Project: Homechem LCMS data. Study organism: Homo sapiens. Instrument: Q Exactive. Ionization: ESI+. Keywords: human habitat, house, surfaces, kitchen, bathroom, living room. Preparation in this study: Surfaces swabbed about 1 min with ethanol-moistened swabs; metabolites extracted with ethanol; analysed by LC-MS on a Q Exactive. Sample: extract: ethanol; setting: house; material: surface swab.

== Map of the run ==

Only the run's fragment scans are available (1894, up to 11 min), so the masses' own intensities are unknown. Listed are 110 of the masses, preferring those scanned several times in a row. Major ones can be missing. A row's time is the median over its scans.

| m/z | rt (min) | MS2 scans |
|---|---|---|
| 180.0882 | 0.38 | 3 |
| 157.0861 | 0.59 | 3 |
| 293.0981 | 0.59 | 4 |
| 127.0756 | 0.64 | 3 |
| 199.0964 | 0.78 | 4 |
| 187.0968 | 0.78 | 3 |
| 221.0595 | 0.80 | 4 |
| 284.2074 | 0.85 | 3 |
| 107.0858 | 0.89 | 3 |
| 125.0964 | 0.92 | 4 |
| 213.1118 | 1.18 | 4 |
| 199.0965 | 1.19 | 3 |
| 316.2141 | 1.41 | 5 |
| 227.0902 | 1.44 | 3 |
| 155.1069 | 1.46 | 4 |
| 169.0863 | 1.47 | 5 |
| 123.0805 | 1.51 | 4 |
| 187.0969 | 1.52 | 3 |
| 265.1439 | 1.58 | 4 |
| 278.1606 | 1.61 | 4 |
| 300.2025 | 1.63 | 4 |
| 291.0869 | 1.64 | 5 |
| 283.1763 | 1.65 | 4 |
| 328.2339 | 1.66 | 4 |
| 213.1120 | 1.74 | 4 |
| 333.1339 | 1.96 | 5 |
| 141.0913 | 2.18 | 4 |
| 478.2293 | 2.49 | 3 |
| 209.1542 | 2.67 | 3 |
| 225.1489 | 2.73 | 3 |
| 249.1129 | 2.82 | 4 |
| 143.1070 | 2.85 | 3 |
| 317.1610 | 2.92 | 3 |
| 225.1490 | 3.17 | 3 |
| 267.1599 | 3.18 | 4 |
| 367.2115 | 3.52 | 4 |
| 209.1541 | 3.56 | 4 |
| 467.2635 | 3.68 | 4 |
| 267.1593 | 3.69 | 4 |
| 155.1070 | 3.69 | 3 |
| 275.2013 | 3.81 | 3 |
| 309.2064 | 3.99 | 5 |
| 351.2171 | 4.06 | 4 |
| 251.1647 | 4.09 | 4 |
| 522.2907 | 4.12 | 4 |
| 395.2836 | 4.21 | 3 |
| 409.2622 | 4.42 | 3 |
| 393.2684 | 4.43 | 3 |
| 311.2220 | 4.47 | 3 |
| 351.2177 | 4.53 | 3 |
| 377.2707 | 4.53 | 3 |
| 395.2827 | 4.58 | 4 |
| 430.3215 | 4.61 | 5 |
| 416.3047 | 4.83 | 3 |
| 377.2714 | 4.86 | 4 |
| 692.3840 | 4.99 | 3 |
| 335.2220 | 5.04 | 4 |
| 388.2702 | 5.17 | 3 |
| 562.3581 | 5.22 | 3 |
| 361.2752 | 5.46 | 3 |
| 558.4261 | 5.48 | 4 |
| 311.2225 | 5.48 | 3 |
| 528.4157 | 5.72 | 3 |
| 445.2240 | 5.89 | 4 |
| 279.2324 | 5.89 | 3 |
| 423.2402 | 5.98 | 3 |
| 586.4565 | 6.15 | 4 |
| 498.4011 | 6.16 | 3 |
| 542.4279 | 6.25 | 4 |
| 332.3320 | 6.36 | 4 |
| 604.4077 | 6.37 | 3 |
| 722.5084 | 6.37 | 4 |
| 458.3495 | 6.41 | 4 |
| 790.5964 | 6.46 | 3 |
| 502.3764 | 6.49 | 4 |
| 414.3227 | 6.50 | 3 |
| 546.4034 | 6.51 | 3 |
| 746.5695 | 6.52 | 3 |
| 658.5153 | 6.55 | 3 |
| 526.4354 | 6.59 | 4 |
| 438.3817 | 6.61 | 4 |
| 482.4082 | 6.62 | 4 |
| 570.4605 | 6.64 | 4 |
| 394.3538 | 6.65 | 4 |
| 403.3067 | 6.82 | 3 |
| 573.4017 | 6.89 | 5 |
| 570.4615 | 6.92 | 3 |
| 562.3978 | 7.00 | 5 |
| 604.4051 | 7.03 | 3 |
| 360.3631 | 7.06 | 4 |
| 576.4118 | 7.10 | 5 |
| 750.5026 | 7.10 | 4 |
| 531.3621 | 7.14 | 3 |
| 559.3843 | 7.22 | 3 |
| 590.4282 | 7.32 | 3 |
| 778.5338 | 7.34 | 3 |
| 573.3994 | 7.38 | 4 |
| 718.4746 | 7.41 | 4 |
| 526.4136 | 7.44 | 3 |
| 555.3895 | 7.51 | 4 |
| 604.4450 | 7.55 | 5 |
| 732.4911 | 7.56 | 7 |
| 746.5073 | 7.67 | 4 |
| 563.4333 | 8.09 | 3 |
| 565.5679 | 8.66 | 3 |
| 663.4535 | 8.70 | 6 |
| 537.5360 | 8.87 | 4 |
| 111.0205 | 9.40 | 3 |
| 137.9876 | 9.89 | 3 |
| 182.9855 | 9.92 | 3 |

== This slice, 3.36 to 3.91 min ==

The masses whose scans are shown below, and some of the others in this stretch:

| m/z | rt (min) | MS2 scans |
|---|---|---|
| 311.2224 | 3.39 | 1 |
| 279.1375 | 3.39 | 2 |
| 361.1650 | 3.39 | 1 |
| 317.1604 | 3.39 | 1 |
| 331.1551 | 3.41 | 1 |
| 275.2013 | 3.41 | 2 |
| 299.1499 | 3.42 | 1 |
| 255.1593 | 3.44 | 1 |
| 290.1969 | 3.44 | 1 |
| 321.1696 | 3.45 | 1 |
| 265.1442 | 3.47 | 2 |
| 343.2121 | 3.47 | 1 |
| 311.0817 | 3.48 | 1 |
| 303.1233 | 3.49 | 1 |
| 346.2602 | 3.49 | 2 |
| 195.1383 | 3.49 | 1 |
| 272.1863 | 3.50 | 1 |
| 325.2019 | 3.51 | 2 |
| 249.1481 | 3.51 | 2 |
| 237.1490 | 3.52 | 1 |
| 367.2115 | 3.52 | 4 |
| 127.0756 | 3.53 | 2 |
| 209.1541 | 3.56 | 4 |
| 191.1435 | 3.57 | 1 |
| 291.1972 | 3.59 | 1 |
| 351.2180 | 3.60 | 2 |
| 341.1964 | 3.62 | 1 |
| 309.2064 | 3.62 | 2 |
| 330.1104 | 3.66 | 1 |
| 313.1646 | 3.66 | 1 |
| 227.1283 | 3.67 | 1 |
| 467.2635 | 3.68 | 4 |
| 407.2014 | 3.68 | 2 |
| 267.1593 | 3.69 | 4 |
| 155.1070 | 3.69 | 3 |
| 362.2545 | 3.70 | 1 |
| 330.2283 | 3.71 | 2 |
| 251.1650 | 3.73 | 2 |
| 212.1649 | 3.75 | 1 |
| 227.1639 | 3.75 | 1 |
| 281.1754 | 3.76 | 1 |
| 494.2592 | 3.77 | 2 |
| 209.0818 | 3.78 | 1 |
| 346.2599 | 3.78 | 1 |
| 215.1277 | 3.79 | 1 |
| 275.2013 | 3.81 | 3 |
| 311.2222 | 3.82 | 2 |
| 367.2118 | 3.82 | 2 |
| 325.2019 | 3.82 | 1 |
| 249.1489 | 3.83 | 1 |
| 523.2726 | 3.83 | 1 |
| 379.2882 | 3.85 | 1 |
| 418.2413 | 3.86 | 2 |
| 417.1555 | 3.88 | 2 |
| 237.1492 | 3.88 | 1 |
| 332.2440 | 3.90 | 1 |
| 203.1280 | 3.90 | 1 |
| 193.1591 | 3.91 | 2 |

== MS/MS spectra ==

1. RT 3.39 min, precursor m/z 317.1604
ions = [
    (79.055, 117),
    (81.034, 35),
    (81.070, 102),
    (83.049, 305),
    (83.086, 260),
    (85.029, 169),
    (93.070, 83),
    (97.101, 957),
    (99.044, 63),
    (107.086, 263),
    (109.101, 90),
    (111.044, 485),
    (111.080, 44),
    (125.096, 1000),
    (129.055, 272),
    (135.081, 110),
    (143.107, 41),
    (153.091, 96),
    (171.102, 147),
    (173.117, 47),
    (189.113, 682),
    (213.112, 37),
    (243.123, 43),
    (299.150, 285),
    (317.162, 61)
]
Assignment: Ion formula C15H25O7+; adduct and structure open.
Annotated peaks:
- 79.055 = C6H7+
- 81.070 = C6H9+
- 83.049 = C5H7O+
- 83.086 = C6H11+
- 85.029 = C4H5O2+
- 93.070 = C7H9+
- 97.101 = C7H13+
- 99.044 = C5H7O2+
- 107.086 = C8H11+
- 109.101 = C8H13+
- 111.044 = C6H7O2+
- 111.080 = C7H11O+
- 129.055 = C6H9O3+
- 143.107 = C8H15O2+
- 153.091 = C9H13O2+
- 171.102 = C9H15O3+
- 173.117 = C9H17O3+
- 189.113 = C9H17O4+
- 243.123 = C12H19O5+ (C3H6O2 lost)
- 299.150 = C15H23O6+ (H2O lost)
- 317.162 = C15H25O7+ precursor

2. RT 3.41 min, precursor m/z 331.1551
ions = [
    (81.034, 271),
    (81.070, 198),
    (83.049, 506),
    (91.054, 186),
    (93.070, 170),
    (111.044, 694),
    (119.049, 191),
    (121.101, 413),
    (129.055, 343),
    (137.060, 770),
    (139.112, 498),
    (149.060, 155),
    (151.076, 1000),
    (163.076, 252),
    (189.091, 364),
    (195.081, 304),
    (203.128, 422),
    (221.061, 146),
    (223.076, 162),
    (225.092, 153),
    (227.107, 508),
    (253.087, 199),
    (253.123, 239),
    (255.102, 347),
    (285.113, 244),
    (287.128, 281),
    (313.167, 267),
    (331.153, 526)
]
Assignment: Ion formula C19H23O5+; adduct and structure open.
Annotated peaks:
- 81.034 = C5H5O+
- 81.070 = C6H9+
- 83.049 = C5H7O+
- 91.054 = C7H7+
- 93.070 = C7H9+
- 111.044 = C6H7O2+
- 119.049 = C8H7O+
- 129.055 = C6H9O3+
- 137.060 = C8H9O2+
- 139.112 = C9H15O+
- 149.060 = C9H9O2+
- 151.076 = C9H11O2+
- 163.076 = C10H11O2+
- 189.091 = C12H13O2+
- 195.081 = C14H11O+
- 225.092 = C15H13O2+
- 227.107 = C15H15O2+
- 253.087 = C16H13O3+
- 253.123 = C17H17O2+ (C2H6O3 lost)
- 255.102 = C16H15O3+ (C3H8O2 lost)
- 285.113 = C17H17O4+ (C2H6O lost)
- 287.128 = C17H19O4+ (C2H4O lost)
- 331.153 = C19H23O5+ precursor

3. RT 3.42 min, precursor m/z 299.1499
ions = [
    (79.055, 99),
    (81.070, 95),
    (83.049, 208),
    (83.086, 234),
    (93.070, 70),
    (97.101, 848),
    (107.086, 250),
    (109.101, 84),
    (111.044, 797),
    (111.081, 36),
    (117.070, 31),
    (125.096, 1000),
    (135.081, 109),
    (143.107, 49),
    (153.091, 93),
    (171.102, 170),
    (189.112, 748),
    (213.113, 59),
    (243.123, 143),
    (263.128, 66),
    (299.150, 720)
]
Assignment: Ion formula C15H23O6+; adduct and structure open.
Annotated peaks:
- 79.055 = C6H7+
- 81.070 = C6H9+
- 83.049 = C5H7O+
- 83.086 = C6H11+
- 93.070 = C7H9+
- 97.101 = C7H13+
- 107.086 = C8H11+
- 109.101 = C8H13+
- 111.044 = C6H7O2+
- 143.107 = C8H15O2+
- 153.091 = C9H13O2+
- 171.102 = C9H15O3+
- 189.112 = C9H17O4+
- 213.113 = C11H17O4+ (C4H6O2 lost)
- 243.123 = C12H19O5+ (C3H4O lost)
- 263.128 = C15H19O4+ (2 H2O lost)
- 299.150 = C15H23O6+ precursor

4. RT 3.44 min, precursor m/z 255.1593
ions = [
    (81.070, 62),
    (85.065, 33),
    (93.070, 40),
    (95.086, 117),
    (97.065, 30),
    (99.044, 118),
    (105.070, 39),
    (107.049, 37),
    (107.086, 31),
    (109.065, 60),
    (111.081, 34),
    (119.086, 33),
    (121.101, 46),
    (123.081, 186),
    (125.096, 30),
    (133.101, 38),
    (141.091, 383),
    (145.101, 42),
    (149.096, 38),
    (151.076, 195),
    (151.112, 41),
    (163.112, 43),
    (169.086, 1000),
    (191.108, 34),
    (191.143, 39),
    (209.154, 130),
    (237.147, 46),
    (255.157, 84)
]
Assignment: Ion formula C14H23O4+; adduct and structure open.
Annotated peaks:
- 81.070 = C6H9+
- 93.070 = C7H9+
- 95.086 = C7H11+
- 99.044 = C5H7O2+
- 109.065 = C7H9O+
- 123.081 = C8H11O+
- 141.091 = C8H13O2+
- 145.101 = C11H13+
- 151.076 = C9H11O2+
- 151.112 = C10H15O+
- 163.112 = C11H15O+ (C3H8O3 lost)
- 169.086 = C9H13O3+ (C5H10O lost)
- 209.154 = C13H21O2+ (CH2O2 lost)

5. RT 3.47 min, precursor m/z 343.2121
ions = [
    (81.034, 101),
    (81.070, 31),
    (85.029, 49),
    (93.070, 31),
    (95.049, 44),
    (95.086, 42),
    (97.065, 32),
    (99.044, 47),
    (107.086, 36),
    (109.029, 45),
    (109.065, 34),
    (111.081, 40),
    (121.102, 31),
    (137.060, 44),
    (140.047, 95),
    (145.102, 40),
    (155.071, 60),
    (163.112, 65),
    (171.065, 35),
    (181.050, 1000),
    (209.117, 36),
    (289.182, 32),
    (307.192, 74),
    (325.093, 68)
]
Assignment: Ion formula C18H31O6+; adduct and structure open. Another ion of the same compound would help confirm this.
Annotated peaks:
- 81.034 = C5H5O+
- 85.029 = C4H5O2+
- 95.049 = C6H7O+
- 95.086 = C7H11+
- 99.044 = C5H7O2+
- 109.029 = C6H5O2+
- 111.081 = C7H11O+
- 137.060 = C8H9O2+
- 145.102 = C11H13+
- 155.071 = C8H11O3+
- 163.112 = C11H15O+
- 181.050 = C9H9O4+
- 307.192 = C18H27O4+ (2 H2O lost)

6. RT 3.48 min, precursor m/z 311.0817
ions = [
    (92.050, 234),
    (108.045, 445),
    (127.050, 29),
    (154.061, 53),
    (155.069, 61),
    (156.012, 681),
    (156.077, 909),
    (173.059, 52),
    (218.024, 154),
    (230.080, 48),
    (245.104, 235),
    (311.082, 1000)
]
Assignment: Neutral formula C12H14N4O4S ([M+H]+); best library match Sulfadimethoxine, SMILES COc1cc(NS(=O)(=O)c2ccc(N)cc2)nc(OC)n1. Ambiguous: Sulfadoxine (COc1ncnc(NS(=O)(=O)c2ccc(N)cc2)c1OC) fits too.
Annotated peaks:
- 92.050 = C6H6N+
- 108.045 = C6H6NO+
- 127.050 = C5H7N2O2+
- 154.061 = C6H8N3O2+
- 156.012 = C6H6NO2S+
- 156.077 = C6H10N3O2+
- 218.024 = C6H8N3O4S+ (C6H7N lost)
- 245.104 = C12H13N4O2+ (H2O2S lost)
- 311.082 = C12H15N4O4S+ precursor

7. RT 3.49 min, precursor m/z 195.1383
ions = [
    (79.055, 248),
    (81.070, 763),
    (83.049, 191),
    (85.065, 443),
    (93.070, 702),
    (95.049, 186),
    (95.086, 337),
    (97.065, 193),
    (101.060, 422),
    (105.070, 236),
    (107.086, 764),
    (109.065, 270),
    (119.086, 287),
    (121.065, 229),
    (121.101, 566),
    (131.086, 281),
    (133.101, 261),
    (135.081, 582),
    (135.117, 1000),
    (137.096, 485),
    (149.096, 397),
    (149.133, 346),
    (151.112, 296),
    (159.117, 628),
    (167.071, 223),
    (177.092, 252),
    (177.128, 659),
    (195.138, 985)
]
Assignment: Ion formula C12H19O2+; adduct and structure open.
Annotated peaks:
- 79.055 = C6H7+
- 81.070 = C6H9+
- 83.049 = C5H7O+
- 85.065 = C5H9O+
- 93.070 = C7H9+
- 95.049 = C6H7O+
- 95.086 = C7H11+
- 97.065 = C6H9O+ (C6H10O lost)
- 101.060 = C5H9O2+ (C7H10 lost)
- 105.070 = C8H9+ (C4H10O2 lost)
- 107.086 = C8H11+ (C4H8O2 lost)
- 109.065 = C7H9O+ (C5H10O lost)
- 119.086 = C9H11+ (C3H8O2 lost)
- 121.065 = C8H9O+ (C4H10O lost)
- 131.086 = C10H11+
- 133.101 = C10H13+ (C2H6O2 lost)
- 135.117 = C10H15+ (C2H4O2 lost)
- 137.096 = C9H13O+ (C3H6O lost)
- 149.096 = C10H13O+ (C2H6O lost)
- 149.133 = C11H17+ (CH2O2 lost)
- 151.112 = C10H15O+ (C2H4O lost)
- 159.117 = C12H15+ (2 H2O lost)
- 177.128 = C12H17O+ (H2O lost)
- 195.138 = C12H19O2+ precursor

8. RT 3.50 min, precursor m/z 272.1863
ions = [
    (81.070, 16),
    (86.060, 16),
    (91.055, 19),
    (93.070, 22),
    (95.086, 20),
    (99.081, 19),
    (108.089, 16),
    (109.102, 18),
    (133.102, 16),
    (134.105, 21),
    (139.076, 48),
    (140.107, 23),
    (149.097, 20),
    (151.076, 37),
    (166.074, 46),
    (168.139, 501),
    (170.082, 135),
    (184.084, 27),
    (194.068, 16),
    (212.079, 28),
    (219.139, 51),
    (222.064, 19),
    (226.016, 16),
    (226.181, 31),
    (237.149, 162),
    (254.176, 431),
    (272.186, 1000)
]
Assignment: Ion formula C14H26NO4+; adduct and structure open.
Annotated peaks:
- 93.070 = C7H9+
- 139.076 = C8H11O2+
- 140.107 = C8H14NO+
- 149.097 = C10H13O+
- 168.139 = C10H18NO+
- 170.082 = C8H12NO3+
- 219.139 = C14H19O2+ (2 H2O + NH3 lost)
- 226.181 = C13H24NO2+ (CH2O2 lost)
- 237.149 = C14H21O3+ (H2O + NH3 lost)
- 254.176 = C14H24NO3+ (H2O lost)
- 272.186 = C14H26NO4+ precursor

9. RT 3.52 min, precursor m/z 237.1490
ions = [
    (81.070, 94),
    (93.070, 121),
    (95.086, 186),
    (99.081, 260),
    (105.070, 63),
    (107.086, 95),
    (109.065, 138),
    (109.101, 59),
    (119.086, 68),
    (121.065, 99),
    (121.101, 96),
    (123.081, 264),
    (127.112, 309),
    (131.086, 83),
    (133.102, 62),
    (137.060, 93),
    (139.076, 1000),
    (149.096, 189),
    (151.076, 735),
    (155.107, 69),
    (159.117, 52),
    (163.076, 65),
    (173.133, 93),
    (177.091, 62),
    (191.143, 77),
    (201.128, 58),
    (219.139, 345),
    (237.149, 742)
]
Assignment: Ion formula C14H21O3+; adduct and structure open.
Annotated peaks:
- 81.070 = C6H9+
- 93.070 = C7H9+
- 95.086 = C7H11+
- 99.081 = C6H11O+
- 105.070 = C8H9+
- 107.086 = C8H11+
- 109.065 = C7H9O+
- 109.101 = C8H13+
- 119.086 = C9H11+
- 121.065 = C8H9O+
- 123.081 = C8H11O+
- 127.112 = C8H15O+
- 131.086 = C10H11+
- 133.102 = C10H13+
- 137.060 = C8H9O2+
- 139.076 = C8H11O2+ (C6H10O lost)
- 149.096 = C10H13O+ (C4H8O2 lost)
- 151.076 = C9H11O2+ (C5H10O lost)
- 155.107 = C9H15O2+ (C5H6O lost)
- 159.117 = C12H15+ (C2H6O3 lost)
- 163.076 = C10H11O2+ (C4H10O lost)
- 173.133 = C13H17+ (CH2O2 + H2O lost)
- 177.091 = C11H13O2+ (C3H8O lost)
- 191.143 = C13H19O+ (CH2O2 lost)
- 201.128 = C14H17O+ (2 H2O lost)
- 219.139 = C14H19O2+ (H2O lost)
- 237.149 = C14H21O3+ precursor

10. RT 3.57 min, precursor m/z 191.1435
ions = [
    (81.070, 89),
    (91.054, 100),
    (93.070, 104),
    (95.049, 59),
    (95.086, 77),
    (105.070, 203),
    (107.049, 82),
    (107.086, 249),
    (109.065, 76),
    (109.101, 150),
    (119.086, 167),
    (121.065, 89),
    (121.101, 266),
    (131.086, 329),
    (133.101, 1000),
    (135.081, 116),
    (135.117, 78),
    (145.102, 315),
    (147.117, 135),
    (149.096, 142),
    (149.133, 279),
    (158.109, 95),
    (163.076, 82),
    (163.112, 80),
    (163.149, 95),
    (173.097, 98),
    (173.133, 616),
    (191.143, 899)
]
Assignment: Ion formula C13H19O+; adduct and structure open.
Annotated peaks:
- 81.070 = C6H9+
- 91.054 = C7H7+
- 93.070 = C7H9+ (C6H10O lost)
- 95.049 = C6H7O+ (C7H12 lost)
- 95.086 = C7H11+ (C6H8O lost)
- 105.070 = C8H9+ (C5H10O lost)
- 107.049 = C7H7O+ (C6H12 lost)
- 107.086 = C8H11+ (C5H8O lost)
- 109.065 = C7H9O+ (C6H10 lost)
- 109.101 = C8H13+ (C5H6O lost)
- 119.086 = C9H11+ (C4H8O lost)
- 121.065 = C8H9O+ (C5H10 lost)
- 131.086 = C10H11+ (C3H8O lost)
- 133.101 = C10H13+ (C3H6O lost)
- 135.117 = C10H15+ (C3H4O lost)
- 145.102 = C11H13+ (C2H6O lost)
- 147.117 = C11H15+ (C2H4O lost)
- 149.096 = C10H13O+ (C3H6 lost)
- 149.133 = C11H17+ (C2H2O lost)
- 163.112 = C11H15O+ (C2H4 lost)
- 163.149 = C12H19+ (CO lost)
- 173.133 = C13H17+ (H2O lost)
- 191.143 = C13H19O+ precursor

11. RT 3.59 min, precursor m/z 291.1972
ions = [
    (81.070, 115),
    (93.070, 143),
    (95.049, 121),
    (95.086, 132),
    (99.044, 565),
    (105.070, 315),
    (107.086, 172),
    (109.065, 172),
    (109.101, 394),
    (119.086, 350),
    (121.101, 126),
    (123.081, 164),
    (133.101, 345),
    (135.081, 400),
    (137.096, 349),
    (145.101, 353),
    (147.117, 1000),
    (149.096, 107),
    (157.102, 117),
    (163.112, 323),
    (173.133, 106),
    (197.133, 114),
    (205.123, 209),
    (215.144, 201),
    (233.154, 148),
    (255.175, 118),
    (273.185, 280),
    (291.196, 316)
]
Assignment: Ion formula C18H27O3+; adduct and structure open.
Annotated peaks:
- 81.070 = C6H9+
- 93.070 = C7H9+
- 95.049 = C6H7O+
- 95.086 = C7H11+
- 99.044 = C5H7O2+
- 105.070 = C8H9+
- 107.086 = C8H11+
- 109.065 = C7H9O+
- 109.101 = C8H13+
- 119.086 = C9H11+
- 123.081 = C8H11O+
- 133.101 = C10H13+
- 137.096 = C9H13O+
- 145.101 = C11H13+
- 147.117 = C11H15+
- 149.096 = C10H13O+
- 157.102 = C12H13+
- 163.112 = C11H15O+
- 173.133 = C13H17+
- 197.133 = C15H17+
- 205.123 = C13H17O2+ (C5H10O lost)
- 215.144 = C15H19O+ (C3H8O2 lost)
- 233.154 = C15H21O2+ (C3H6O lost)
- 255.175 = C18H23O+ (2 H2O lost)
- 273.185 = C18H25O2+ (H2O lost)
- 291.196 = C18H27O3+ precursor

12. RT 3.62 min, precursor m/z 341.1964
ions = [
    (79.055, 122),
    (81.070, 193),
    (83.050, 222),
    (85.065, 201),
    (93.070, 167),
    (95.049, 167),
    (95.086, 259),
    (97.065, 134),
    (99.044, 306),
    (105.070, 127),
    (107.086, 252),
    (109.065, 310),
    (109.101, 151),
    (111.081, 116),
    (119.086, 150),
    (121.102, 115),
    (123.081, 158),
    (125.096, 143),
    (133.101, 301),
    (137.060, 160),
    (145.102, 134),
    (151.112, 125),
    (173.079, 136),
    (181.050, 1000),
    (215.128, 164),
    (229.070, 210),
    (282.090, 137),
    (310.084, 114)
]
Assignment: C18H29O6+; most likely C18H28O6 as [M+H]+. No structure assigned.
Annotated peaks:
- 79.055 = C6H7+
- 81.070 = C6H9+
- 83.050 = C5H7O+
- 85.065 = C5H9O+
- 93.070 = C7H9+
- 95.049 = C6H7O+
- 95.086 = C7H11+
- 97.065 = C6H9O+
- 99.044 = C5H7O2+
- 105.070 = C8H9+
- 107.086 = C8H11+
- 109.065 = C7H9O+
- 109.101 = C8H13+
- 111.081 = C7H11O+
- 119.086 = C9H11+
- 123.081 = C8H11O+
- 133.101 = C10H13+
- 137.060 = C8H9O2+
- 145.102 = C11H13+
- 151.112 = C10H15O+
- 181.050 = C9H9O4+
- 215.128 = C11H19O4+

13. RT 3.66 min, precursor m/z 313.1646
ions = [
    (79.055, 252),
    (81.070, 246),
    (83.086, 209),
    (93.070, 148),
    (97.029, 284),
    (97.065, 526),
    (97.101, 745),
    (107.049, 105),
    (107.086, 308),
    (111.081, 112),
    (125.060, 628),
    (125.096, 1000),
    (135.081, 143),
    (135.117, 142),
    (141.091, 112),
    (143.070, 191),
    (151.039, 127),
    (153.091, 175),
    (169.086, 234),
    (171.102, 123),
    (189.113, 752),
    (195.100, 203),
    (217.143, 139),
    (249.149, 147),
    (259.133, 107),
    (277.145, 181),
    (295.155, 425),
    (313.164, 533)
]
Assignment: Ion formula C16H25O6+; adduct and structure open.
Annotated peaks:
- 79.055 = C6H7+
- 81.070 = C6H9+
- 83.086 = C6H11+
- 93.070 = C7H9+
- 97.029 = C5H5O2+
- 97.065 = C6H9O+
- 97.101 = C7H13+
- 107.049 = C7H7O+
- 107.086 = C8H11+
- 111.081 = C7H11O+
- 125.060 = C7H9O2+
- 135.117 = C10H15+
- 141.091 = C8H13O2+
- 143.070 = C7H11O3+
- 151.039 = C8H7O3+
- 153.091 = C9H13O2+
- 169.086 = C9H13O3+
- 171.102 = C9H15O3+
- 189.113 = C9H17O4+
- 217.143 = C11H21O4+ (C5H4O2 lost)
- 249.149 = C15H21O3+ (CH2O2 + H2O lost)
- 259.133 = C16H19O3+ (3 H2O lost)
- 277.145 = C16H21O4+ (2 H2O lost)
- 295.155 = C16H23O5+ (H2O lost)
- 313.164 = C16H25O6+ precursor

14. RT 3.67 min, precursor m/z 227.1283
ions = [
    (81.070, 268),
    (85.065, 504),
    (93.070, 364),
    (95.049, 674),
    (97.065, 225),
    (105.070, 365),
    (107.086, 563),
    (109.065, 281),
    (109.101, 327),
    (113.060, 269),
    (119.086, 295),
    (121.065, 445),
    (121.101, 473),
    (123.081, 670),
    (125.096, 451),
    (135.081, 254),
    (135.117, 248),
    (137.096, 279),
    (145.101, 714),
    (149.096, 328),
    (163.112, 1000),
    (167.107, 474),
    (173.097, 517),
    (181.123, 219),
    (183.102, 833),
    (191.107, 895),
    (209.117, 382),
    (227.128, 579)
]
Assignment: Ion formula C12H19O4+; adduct and structure open. May be an in-source fragment.
Annotated peaks:
- 81.070 = C6H9+
- 85.065 = C5H9O+
- 93.070 = C7H9+
- 95.049 = C6H7O+
- 97.065 = C6H9O+
- 105.070 = C8H9+
- 107.086 = C8H11+
- 109.065 = C7H9O+
- 109.101 = C8H13+
- 113.060 = C6H9O2+
- 119.086 = C9H11+
- 121.065 = C8H9O+
- 123.081 = C8H11O+
- 135.117 = C10H15+ (C2H4O4 lost)
- 137.096 = C9H13O+ (C3H6O3 lost)
- 145.101 = C11H13+
- 149.096 = C10H13O+ (C2H6O3 lost)
- 163.112 = C11H15O+ (CH2O2 + H2O lost)
- 167.107 = C10H15O2+ (C2H4O2 lost)
- 173.097 = C12H13O+ (3 H2O lost)
- 181.123 = C11H17O2+ (CH2O2 lost)
- 183.102 = C10H15O3+ (C2H4O lost)
- 191.107 = C12H15O2+ (2 H2O lost)
- 209.117 = C12H17O3+ (H2O lost)
- 227.128 = C12H19O4+ precursor

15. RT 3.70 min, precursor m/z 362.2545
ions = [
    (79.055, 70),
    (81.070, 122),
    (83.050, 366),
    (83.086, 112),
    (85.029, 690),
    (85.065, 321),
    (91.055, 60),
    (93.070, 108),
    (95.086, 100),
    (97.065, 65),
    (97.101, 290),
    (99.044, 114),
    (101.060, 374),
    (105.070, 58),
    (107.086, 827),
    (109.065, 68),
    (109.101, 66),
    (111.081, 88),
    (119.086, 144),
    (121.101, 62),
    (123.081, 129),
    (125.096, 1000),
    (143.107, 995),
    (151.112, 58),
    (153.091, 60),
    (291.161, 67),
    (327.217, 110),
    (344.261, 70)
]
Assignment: C18H36NO6+; most likely C18H32O6 as [M+NH4]+. No structure assigned.
Annotated peaks:
- 79.055 = C6H7+
- 81.070 = C6H9+
- 83.050 = C5H7O+
- 83.086 = C6H11+
- 85.029 = C4H5O2+
- 85.065 = C5H9O+
- 91.055 = C7H7+
- 93.070 = C7H9+
- 95.086 = C7H11+
- 97.065 = C6H9O+
- 97.101 = C7H13+
- 99.044 = C5H7O2+
- 101.060 = C5H9O2+
- 105.070 = C8H9+
- 107.086 = C8H11+
- 109.065 = C7H9O+
- 109.101 = C8H13+
- 111.081 = C7H11O+
- 119.086 = C9H11+
- 123.081 = C8H11O+
- 143.107 = C8H15O2+
- 151.112 = C10H15O+
- 153.091 = C9H13O2+
- 327.217 = C18H31O5+ (H2O + NH3 lost)

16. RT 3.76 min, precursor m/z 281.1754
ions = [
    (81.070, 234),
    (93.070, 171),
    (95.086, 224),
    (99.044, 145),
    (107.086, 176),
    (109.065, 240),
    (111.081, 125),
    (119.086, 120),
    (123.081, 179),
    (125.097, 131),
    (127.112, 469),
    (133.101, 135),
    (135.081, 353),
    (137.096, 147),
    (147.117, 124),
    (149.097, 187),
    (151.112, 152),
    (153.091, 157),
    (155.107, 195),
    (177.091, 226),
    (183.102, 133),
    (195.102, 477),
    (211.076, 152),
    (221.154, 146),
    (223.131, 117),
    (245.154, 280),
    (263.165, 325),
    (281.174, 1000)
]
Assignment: Ion formula C16H25O4+; adduct and structure open.
Annotated peaks:
- 81.070 = C6H9+
- 93.070 = C7H9+
- 95.086 = C7H11+
- 99.044 = C5H7O2+
- 107.086 = C8H11+
- 109.065 = C7H9O+
- 111.081 = C7H11O+
- 119.086 = C9H11+
- 123.081 = C8H11O+
- 127.112 = C8H15O+
- 133.101 = C10H13+
- 137.096 = C9H13O+
- 147.117 = C11H15+
- 149.097 = C10H13O+
- 151.112 = C10H15O+
- 153.091 = C9H13O2+
- 155.107 = C9H15O2+
- 177.091 = C11H13O2+
- 183.102 = C10H15O3+ (C6H10O lost)
- 195.102 = C11H15O3+ (C5H10O lost)
- 221.154 = C14H21O2+ (C2H4O2 lost)
- 245.154 = C16H21O2+ (2 H2O lost)
- 263.165 = C16H23O3+ (H2O lost)
- 281.174 = C16H25O4+ precursor

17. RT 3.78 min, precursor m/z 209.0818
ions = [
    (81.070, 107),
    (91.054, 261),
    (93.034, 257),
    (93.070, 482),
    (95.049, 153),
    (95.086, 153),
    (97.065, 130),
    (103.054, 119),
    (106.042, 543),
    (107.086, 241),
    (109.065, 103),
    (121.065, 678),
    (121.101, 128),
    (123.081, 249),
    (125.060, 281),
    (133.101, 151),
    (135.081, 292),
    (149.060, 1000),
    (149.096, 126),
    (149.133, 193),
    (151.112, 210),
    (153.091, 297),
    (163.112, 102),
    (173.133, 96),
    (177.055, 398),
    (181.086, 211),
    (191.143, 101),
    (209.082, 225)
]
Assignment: Ion formula C11H13O4+; adduct and structure open.
Annotated peaks:
- 81.070 = C6H9+
- 91.054 = C7H7+
- 93.034 = C6H5O+
- 93.070 = C7H9+
- 95.049 = C6H7O+
- 95.086 = C7H11+
- 97.065 = C6H9O+
- 103.054 = C8H7+
- 106.042 = C7H6O+•
- 107.086 = C8H11+
- 109.065 = C7H9O+
- 121.065 = C8H9O+ (C3H4O3 lost)
- 123.081 = C8H11O+ (C3H2O3 lost)
- 125.060 = C7H9O2+ (C4H4O2 lost)
- 149.060 = C9H9O2+ (C2H4O2 lost)
- 153.091 = C9H13O2+ (C2O2 lost)
- 177.055 = C10H9O3+ (CH4O lost)
- 181.086 = C10H13O3+ (CO lost)
- 209.082 = C11H13O4+ precursor

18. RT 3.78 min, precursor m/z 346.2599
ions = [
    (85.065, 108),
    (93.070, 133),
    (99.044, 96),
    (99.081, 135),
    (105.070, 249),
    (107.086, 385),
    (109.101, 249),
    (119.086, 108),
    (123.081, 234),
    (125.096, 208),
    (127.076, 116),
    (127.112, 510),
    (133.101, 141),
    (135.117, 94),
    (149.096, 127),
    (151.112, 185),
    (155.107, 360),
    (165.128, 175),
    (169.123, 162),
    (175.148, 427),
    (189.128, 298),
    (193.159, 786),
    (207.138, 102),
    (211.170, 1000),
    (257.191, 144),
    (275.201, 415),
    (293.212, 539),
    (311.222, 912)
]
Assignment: C18H36NO5+; most likely C18H32O5 as [M+NH4]+. No structure assigned.
Annotated peaks:
- 85.065 = C5H9O+
- 93.070 = C7H9+
- 99.044 = C5H7O2+
- 99.081 = C6H11O+
- 105.070 = C8H9+
- 107.086 = C8H11+
- 109.101 = C8H13+
- 119.086 = C9H11+
- 123.081 = C8H11O+
- 127.076 = C7H11O2+
- 127.112 = C8H15O+
- 133.101 = C10H13+
- 135.117 = C10H15+
- 149.096 = C10H13O+
- 151.112 = C10H15O+
- 155.107 = C9H15O2+
- 165.128 = C11H17O+
- 169.123 = C10H17O2+
- 175.148 = C13H19+
- 189.128 = C13H17O+
- 211.170 = C13H23O2+
- 257.191 = C18H25O+
- 275.201 = C18H27O2+
- 293.212 = C18H29O3+ (2 H2O + NH3 lost)
- 311.222 = C18H31O4+ (H2O + NH3 lost)

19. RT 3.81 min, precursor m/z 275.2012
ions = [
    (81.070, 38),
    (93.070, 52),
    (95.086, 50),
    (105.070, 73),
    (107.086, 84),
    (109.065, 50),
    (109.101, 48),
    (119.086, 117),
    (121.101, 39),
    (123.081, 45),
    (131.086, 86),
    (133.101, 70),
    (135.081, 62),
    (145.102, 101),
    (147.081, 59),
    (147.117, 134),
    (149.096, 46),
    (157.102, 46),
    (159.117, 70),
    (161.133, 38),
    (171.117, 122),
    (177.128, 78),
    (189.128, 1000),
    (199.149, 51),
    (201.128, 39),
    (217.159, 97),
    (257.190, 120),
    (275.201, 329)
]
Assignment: Ion formula C18H27O2+; adduct and structure open.
Annotated peaks:
- 93.070 = C7H9+
- 95.086 = C7H11+
- 105.070 = C8H9+
- 107.086 = C8H11+
- 109.065 = C7H9O+
- 109.101 = C8H13+
- 119.086 = C9H11+
- 123.081 = C8H11O+
- 131.086 = C10H11+
- 133.101 = C10H13+
- 145.102 = C11H13+
- 147.081 = C10H11O+
- 147.117 = C11H15+
- 149.096 = C10H13O+
- 157.102 = C12H13+
- 159.117 = C12H15+
- 171.117 = C13H15+
- 177.128 = C12H17O+ (C6H10O lost)
- 189.128 = C13H17O+ (C5H10O lost)
- 199.149 = C15H19+ (C3H8O2 lost)
- 217.159 = C15H21O+ (C3H6O lost)
- 257.190 = C18H25O+ (H2O lost)
- 275.201 = C18H27O2+ precursor

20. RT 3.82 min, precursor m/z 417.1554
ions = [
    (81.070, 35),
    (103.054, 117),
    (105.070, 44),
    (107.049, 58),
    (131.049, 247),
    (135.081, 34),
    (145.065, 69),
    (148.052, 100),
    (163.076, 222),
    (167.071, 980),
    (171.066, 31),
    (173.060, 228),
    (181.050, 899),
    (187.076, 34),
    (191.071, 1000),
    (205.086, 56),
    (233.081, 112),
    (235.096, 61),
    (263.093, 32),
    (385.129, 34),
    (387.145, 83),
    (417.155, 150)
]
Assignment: Ion formula C22H25O8+; adduct and structure open. Likely class: Furanoid lignans.
Annotated peaks:
- 103.054 = C8H7+
- 105.070 = C8H9+
- 107.049 = C7H7O+
- 131.049 = C9H7O+
- 145.065 = C10H9O+
- 148.052 = C9H8O2+•
- 163.076 = C10H11O2+
- 167.071 = C9H11O3+
- 173.060 = C11H9O2+
- 181.050 = C9H9O4+
- 191.071 = C11H11O3+
- 205.086 = C12H13O3+
- 233.081 = C13H13O4+
- 235.096 = C13H15O4+
- 387.145 = C21H23O7+ (CH2O lost)
- 417.155 = C22H25O8+ precursor

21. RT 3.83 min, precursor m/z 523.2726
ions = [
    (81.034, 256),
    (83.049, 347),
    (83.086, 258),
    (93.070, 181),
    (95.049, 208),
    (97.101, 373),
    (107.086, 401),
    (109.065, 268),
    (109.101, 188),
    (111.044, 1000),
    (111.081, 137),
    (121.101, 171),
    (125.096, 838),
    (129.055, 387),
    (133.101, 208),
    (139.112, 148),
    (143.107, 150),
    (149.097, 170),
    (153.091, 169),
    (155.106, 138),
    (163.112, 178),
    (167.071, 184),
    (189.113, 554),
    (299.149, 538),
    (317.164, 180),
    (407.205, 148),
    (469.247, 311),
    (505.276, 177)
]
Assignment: Low-mass fragments fit 163.112 C11H15O+, 149.097 C10H13O+, 143.107 C8H15O2+, 139.112 C9H15O+, 133.101 C10H13+, 129.055 C6H9O3+, 111.081 C7H11O+, 111.044 C6H7O2+, 109.101 C8H13+, 109.065 C7H9O+, 107.086 C8H11+, 97.101 C7H13+, 93.070 C7H9+, 83.086 C6H11+, 83.049 C5H7O+, 81.034 C5H5O+. Tentative formulas, best first: C31H39O7+ 0.13; C28H43O7S+ 0.11. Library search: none.

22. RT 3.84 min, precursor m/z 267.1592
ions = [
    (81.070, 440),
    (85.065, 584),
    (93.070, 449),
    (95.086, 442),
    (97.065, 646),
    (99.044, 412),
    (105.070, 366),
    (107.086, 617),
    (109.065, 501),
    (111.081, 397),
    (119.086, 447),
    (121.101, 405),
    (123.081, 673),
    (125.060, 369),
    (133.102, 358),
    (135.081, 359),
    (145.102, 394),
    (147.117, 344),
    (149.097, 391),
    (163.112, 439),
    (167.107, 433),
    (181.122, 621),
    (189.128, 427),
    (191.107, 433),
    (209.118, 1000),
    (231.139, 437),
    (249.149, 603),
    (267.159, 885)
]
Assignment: Ion formula C15H23O4+; adduct and structure open.
Annotated peaks:
- 81.070 = C6H9+
- 85.065 = C5H9O+
- 93.070 = C7H9+
- 95.086 = C7H11+
- 97.065 = C6H9O+
- 99.044 = C5H7O2+
- 105.070 = C8H9+
- 107.086 = C8H11+
- 109.065 = C7H9O+
- 111.081 = C7H11O+
- 119.086 = C9H11+
- 123.081 = C8H11O+
- 125.060 = C7H9O2+
- 133.102 = C10H13+
- 145.102 = C11H13+
- 147.117 = C11H15+
- 149.097 = C10H13O+
- 163.112 = C11H15O+
- 167.107 = C10H15O2+
- 181.122 = C11H17O2+ (C4H6O2 lost)
- 189.128 = C13H17O+ (C2H6O3 lost)
- 191.107 = C12H15O2+ (C3H8O2 lost)
- 209.118 = C12H17O3+ (C3H6O lost)
- 231.139 = C15H19O2+ (2 H2O lost)
- 249.149 = C15H21O3+ (H2O lost)
- 267.159 = C15H23O4+ precursor

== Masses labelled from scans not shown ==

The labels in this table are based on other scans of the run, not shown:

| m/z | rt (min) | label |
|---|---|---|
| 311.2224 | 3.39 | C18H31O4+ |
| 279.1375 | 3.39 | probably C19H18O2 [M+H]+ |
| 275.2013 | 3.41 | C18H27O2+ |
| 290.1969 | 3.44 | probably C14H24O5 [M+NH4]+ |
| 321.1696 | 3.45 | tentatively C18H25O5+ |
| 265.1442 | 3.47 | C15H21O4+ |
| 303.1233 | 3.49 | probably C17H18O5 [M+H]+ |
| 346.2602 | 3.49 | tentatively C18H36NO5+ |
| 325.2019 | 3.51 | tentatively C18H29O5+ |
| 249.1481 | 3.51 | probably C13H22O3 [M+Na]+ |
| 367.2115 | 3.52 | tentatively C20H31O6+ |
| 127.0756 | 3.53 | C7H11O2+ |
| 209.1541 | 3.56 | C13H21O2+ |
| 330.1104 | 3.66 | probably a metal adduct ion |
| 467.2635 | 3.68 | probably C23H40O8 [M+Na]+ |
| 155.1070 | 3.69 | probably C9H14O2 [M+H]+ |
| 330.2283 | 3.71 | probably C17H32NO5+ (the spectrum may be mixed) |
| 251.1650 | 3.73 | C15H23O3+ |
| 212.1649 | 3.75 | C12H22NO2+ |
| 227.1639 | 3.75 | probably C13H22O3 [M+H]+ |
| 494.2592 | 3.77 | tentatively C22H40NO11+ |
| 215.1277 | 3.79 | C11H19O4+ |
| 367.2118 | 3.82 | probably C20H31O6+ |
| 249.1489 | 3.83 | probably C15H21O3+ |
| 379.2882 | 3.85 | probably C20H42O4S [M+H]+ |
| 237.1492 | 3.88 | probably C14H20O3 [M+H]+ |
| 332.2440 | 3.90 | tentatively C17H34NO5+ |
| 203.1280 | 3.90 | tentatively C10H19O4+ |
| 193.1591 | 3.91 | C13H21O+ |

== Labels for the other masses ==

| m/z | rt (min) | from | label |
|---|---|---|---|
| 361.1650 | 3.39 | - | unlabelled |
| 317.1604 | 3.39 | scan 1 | C15H25O7+ |
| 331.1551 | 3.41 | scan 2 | C19H23O5+ |
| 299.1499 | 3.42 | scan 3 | C15H23O6+ |
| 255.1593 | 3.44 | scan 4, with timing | probably [M+H-H2O]+ of the molecule that gives 290.1969 (C14H24O5) |
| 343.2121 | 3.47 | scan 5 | probably C18H31O6+ |
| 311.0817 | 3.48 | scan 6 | putatively Sulfadimethoxine or an isomer, C12H14N4O4S [M+H]+, often an added standard |
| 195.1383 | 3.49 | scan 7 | C12H19O2+ |
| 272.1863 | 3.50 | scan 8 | C14H26NO4+ |
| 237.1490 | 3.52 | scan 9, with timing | probably [M+H-2H2O]+ of the molecule that gives 290.1969 (C14H24O5) |
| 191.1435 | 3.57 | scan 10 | C13H19O+ |
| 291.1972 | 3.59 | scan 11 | C18H27O3+ |
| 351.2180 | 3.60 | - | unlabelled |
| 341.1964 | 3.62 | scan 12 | probably C18H28O6 [M+H]+ |
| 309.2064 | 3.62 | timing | probably [2M+H]+ of the molecule that gives 155.1070 (C9H14O2) |
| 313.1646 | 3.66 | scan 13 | C16H25O6+ |
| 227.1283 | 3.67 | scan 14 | C12H19O4+ |
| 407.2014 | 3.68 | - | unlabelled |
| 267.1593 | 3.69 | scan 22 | C15H23O4+ |
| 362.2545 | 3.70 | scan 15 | probably C18H32O6 [M+NH4]+ |
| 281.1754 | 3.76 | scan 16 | C16H25O4+ |
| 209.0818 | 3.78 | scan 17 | C11H13O4+ |
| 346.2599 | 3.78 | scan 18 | probably C18H32O5 [M+NH4]+ |
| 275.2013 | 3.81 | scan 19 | C18H27O2+ |
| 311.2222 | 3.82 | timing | probably [M+H-H2O]+ of the molecule that gives 346.2599 (C18H32O5) |
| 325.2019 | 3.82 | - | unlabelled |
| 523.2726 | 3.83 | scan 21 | unlabelled |
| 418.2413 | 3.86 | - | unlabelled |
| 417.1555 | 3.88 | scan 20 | C22H25O8+ |

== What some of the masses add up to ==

- At 3.44 min, 3 masses probably come from one molecule, C14H24O5: 290.1969 [M+NH4]+, 255.1593 [M+H-H2O]+ and 237.1490 [M+H-2H2O]+.
- At 3.69 min, 2 masses probably come from one molecule, C9H14O2: 155.1070 [M+H]+ and 309.2064 [2M+H]+.
- At 3.78 min, 2 masses probably come from one molecule, C18H32O5: 346.2599 [M+NH4]+ and 311.2222 [M+H-H2O]+.